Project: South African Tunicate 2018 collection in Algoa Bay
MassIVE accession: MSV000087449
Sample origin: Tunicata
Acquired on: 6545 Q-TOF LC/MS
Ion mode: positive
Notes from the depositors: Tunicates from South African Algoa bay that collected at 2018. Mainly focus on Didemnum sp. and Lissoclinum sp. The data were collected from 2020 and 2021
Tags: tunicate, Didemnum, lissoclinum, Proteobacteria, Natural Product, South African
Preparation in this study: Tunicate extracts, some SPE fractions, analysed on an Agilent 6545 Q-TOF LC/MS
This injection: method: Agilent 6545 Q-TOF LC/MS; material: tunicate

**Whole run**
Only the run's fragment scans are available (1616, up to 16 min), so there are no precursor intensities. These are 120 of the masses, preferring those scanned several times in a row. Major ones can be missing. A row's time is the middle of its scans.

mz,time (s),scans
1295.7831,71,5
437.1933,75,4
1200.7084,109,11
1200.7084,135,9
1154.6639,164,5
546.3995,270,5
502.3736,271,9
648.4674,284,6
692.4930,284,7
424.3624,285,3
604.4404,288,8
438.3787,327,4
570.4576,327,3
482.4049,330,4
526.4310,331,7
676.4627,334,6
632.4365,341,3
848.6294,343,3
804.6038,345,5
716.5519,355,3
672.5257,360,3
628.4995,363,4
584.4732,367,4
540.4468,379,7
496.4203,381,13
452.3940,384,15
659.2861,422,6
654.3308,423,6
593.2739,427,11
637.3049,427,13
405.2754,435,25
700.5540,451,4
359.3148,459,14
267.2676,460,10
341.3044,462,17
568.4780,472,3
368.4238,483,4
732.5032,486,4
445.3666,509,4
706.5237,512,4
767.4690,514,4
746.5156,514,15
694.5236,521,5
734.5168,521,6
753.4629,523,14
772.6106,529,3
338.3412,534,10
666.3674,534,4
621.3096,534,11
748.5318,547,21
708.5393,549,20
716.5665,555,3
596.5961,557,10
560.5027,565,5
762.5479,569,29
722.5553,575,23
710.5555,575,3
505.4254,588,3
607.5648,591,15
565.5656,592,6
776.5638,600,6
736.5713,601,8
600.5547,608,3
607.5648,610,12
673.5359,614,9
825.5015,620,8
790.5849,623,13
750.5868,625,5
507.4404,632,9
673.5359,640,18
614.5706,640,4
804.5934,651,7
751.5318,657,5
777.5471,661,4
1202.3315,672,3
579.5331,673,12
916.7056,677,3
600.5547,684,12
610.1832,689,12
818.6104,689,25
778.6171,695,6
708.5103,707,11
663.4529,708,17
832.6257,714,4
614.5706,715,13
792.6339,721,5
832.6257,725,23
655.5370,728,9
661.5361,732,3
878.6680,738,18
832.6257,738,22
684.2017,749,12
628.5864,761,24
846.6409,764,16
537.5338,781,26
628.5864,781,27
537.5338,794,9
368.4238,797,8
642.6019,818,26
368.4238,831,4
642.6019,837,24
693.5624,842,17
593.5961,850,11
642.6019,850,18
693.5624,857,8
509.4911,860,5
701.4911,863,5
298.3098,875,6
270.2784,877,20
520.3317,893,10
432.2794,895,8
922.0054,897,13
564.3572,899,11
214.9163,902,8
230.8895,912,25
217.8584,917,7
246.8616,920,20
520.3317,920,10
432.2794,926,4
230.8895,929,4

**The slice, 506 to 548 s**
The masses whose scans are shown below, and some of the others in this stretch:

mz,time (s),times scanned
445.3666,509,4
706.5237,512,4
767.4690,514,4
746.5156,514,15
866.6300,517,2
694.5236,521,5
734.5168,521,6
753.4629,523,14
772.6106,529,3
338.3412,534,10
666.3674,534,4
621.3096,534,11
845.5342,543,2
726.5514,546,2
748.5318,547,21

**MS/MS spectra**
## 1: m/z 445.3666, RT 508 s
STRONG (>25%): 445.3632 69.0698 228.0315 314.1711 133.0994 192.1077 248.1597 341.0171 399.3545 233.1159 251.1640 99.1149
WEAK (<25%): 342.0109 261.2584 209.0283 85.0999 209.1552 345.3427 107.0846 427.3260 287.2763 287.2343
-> By mass alone: 107.0846 C8H11+, 69.0698 C5H9+.

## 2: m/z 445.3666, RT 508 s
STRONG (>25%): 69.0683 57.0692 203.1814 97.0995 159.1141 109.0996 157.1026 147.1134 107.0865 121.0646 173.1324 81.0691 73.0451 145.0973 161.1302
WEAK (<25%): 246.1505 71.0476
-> Ion formula probably C29H49O3+. Much of the strong signal is not assigned to this ion.

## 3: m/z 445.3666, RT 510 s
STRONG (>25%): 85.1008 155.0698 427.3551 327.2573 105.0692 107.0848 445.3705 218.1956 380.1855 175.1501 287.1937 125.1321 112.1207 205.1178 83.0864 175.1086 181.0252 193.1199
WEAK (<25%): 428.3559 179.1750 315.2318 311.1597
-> Neutral losses: H2O to 427.3551. Candidate ion formulas, none certain: C29H49O3+, score 0.95. Assuming C29H49O3+: assigned ions: 427.3551 C29H47O2+, 315.2318 C21H31O2+, 155.0698 C8H11O3+, 125.1321 C9H17+, 107.0848 C8H11+, 105.0692 C8H9+, 85.1008 C6H13+, 83.0864 C6H11+.

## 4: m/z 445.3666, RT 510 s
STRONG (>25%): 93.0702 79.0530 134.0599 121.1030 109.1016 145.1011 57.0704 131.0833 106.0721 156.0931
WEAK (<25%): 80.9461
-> Ion formula probably C29H49O3+. A better scan would help confirm this.

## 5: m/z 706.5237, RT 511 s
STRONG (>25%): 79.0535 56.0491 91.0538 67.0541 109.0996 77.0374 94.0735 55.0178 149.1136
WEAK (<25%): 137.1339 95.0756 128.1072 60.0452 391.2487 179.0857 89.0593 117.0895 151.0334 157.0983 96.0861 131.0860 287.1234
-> Ion formula probably C41H72NO8+.
Peak formulas, by exact mass:
  391.2487 C23H35O5+
  179.0857 C14H11+
  131.0860 C10H11+
  91.0538 C7H7+
  79.0535 C6H7+
  67.0541 C5H7+
  55.0178 C3H3O+

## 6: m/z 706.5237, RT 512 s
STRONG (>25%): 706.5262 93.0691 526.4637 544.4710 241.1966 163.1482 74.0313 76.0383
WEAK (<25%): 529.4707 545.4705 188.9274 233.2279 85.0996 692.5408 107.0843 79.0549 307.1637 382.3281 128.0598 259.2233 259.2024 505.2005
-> Ion formula probably C41H72NO8+.

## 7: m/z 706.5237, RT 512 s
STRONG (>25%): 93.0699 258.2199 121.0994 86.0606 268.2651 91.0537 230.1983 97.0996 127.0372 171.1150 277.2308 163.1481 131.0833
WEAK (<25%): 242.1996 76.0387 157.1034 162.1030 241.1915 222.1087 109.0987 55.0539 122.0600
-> Tentatively the lipid HexCer 35:4;O3 (C41H73NO9, [M+H-H2O]+). A better scan would help confirm this.
Peak formulas, by exact mass:
  163.1481 C12H19+
  162.1030 C11H14O+•
  122.0600 C7H8NO+
  93.0699 C7H9+
  91.0537 C7H7+
  86.0606 C4H8NO+
  76.0387 C2H6NO2+
  55.0539 C4H7+

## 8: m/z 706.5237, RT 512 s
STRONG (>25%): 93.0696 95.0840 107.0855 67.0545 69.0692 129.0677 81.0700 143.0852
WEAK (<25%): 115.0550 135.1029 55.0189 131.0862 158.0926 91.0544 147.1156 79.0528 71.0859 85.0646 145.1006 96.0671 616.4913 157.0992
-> Ion formula probably C41H72NO8+.
Peak formulas, by exact mass:
  616.4913 C38H66NO5+
  145.1006 C11H13+
  143.0852 C11H11+
  131.0862 C10H11+
  115.0550 C9H7+
  107.0855 C8H11+
  93.0696 C7H9+
  91.0544 C7H7+
  85.0646 C5H9O+
  81.0700 C6H9+
  71.0859 C5H11+
  69.0692 C5H9+
  67.0545 C5H7+

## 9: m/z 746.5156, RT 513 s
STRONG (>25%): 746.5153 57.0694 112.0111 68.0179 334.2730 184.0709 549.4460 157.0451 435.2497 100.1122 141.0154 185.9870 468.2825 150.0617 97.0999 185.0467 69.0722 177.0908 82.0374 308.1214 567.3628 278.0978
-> By mass alone: 100.1122 C6H14N+, 57.0694 C4H9+.

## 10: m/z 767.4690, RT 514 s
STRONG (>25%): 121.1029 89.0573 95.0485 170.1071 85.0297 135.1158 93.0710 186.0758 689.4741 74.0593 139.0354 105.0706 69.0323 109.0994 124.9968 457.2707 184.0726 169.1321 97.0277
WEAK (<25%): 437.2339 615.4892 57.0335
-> By mass alone: 105.0706 C8H9+, 74.0593 C3H8NO+, 57.0335 C3H5O+.

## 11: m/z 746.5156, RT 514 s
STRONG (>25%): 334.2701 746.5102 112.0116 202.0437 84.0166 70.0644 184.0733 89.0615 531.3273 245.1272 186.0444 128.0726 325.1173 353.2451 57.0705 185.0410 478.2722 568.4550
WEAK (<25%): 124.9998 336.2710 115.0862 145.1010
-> By mass alone: 145.1010 C11H13+, 115.0862 C5H11N2O+, 70.0644 C4H8N+, 57.0705 C4H9+.

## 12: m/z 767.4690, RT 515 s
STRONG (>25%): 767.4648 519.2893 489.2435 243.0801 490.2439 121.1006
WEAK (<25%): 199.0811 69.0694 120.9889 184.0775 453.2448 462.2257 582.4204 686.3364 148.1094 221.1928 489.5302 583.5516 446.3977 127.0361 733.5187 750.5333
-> By mass alone: 121.1006 C9H13+, 69.0694 C5H9+.

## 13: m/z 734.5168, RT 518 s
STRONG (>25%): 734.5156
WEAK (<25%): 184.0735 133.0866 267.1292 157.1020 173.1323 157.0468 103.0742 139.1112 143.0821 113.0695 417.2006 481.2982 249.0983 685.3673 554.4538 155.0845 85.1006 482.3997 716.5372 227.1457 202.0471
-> Neutral losses: C6H12O6 to 554.4538. By mass alone: 173.1323 C13H17+, 157.1020 C12H13+, 133.0866 C6H13O3+, 85.1006 C6H13+.

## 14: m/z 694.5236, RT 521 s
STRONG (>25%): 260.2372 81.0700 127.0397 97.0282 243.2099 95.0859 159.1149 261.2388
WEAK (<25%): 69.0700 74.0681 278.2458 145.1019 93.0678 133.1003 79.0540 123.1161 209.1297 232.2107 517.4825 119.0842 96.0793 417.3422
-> Tentatively the lipid HexCer 34:3;O3 (C40H73NO9, [M+H-H2O]+). A better scan would help confirm this.
Peak formulas, by exact mass:
  517.4825 C31H65O5+
  260.2372 C18H30N+
  243.2099 C18H27+
  145.1019 C11H13+
  133.1003 C10H13+
  127.0397 C6H7O3+
  123.1161 C9H15+
  97.0282 C5H5O2+
  95.0859 C7H11+
  81.0700 C6H9+
  79.0540 C6H7+
  69.0700 C5H9+

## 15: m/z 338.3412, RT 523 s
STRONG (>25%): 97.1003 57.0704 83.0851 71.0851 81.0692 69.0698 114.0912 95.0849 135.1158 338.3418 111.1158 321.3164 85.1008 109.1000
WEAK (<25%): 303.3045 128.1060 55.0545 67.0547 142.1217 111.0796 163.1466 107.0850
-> FA 22:1 amide, C22H43NO, [M+H]+ (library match). The chain is known only by its carbons and double bonds.
Peak formulas, by exact mass:
  338.3418 C22H44NO+ precursor
  321.3164 C22H41O+
  303.3045 C22H39+
  142.1217 C8H16NO+
  135.1158 C10H15+
  128.1060 C7H14NO+
  114.0912 C6H12NO+
  111.1158 C8H15+
  111.0796 C7H11O+
  107.0850 C8H11+
  97.1003 C7H13+
  95.0849 C7H11+
  85.1008 C6H13+
  83.0851 C6H11+
  81.0692 C6H9+
  71.0851 C5H11+
  69.0698 C5H9+
  67.0547 C5H7+
  57.0704 C4H9+
  55.0545 C4H7+

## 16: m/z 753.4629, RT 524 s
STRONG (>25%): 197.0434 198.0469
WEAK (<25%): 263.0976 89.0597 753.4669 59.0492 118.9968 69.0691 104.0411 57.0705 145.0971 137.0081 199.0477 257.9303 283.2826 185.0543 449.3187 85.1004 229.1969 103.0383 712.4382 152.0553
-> By mass alone: 145.0971 C6H13N2O2+, 103.0383 C4H7O3+, 89.0597 C4H9O2+, 85.1004 C6H13+, 69.0691 C5H9+, 59.0492 C3H7O+, 57.0705 C4H9+.

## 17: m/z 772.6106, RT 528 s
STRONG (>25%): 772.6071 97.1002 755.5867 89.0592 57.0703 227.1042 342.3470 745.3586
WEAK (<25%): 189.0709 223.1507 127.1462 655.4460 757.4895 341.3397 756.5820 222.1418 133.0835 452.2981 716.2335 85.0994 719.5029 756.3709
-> Neutral losses: NH3 to 755.5867. By mass alone: 97.1002 C7H13+, 89.0592 C4H9O2+, 57.0703 C4H9+.

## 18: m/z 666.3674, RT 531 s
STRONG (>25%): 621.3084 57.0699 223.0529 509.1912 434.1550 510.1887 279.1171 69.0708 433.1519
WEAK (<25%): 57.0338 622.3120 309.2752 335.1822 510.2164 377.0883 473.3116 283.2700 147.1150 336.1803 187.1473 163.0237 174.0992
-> Neutral losses: C2H7N to 621.3084. By mass alone: 57.0699 C4H9+, 57.0338 C3H5O+.

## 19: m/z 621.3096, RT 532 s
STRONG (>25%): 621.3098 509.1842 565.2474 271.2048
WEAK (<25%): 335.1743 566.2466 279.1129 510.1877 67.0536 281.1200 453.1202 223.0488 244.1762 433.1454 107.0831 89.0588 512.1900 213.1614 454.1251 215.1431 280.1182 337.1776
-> Likely formula C33H50O7P2 ([M+H]+, ion C33H51O7P2+). A better scan would help confirm this.
Possible structures for C33H50O7P2 [M+H]+ (probability):
  CC(C)(C)c1ccc(OP2OCC3(CO2)COP(=O)(Oc2ccc(C(C)(C)C)cc2C(C)(C)C)OC3)c(C(C)(C)C)c1 0.10
  CC(C)(C)c1ccc(OP2(=O)CC3(CO2)COP(=O)(Oc2ccc(C(C)(C)C)cc2C(C)(C)C)OC3)c(C(C)(C)C)c1 (in silico) 0.03
  none of these 0.87
Peak formulas, by exact mass:
  621.3098 C33H51O7P2+ precursor
  565.2474 C29H43O7P2+
  509.1842 C25H35O7P2+
  453.1202 C21H27O7P2+
  335.1743 C12H33O6P2+
  271.2048 C19H27O+
  223.0488 C4H17O6P2+
  215.1431 C15H19O+
  67.0536 C5H7+

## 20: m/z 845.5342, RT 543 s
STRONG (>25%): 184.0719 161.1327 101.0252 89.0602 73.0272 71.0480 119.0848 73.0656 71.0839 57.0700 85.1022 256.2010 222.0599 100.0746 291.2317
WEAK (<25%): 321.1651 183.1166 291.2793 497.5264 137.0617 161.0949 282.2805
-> By mass alone: 161.1327 C12H17+, 119.0848 C9H11+, 89.0602 C4H9O2+, 73.0656 C4H9O+, 57.0700 C4H9+.

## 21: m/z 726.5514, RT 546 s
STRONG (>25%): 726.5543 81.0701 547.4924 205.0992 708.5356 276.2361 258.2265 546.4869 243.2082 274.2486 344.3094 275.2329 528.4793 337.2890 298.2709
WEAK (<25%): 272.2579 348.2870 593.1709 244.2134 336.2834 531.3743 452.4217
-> Tentatively the lipid HexCer 35:3;O3 (C41H75NO9, [M+H]+).

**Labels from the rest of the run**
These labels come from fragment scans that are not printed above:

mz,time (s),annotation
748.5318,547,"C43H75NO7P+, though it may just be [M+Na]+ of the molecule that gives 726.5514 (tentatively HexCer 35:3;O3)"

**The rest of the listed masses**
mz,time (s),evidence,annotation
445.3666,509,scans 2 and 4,tentatively C29H49O3+ (the spectrum may be mixed)
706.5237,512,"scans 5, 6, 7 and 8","tentatively HexCer 35:4;O3, C41H73NO9 [M+H-H2O]+"
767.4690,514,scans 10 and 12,unknown
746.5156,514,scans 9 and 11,unknown
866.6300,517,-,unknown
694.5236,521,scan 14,"tentatively HexCer 34:3;O3, C40H73NO9 [M+H-H2O]+"
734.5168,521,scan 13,unknown
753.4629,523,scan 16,unknown
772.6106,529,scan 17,unknown
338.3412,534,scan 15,"putatively FA 22:1 amide, C22H43NO [M+H]+, usually a lab contaminant"
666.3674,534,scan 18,unknown
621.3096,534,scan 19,probably C33H50O7P2 [M+H]+
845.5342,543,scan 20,unknown
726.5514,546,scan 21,"tentatively HexCer 35:3;O3, C41H75NO9 [M+H]+"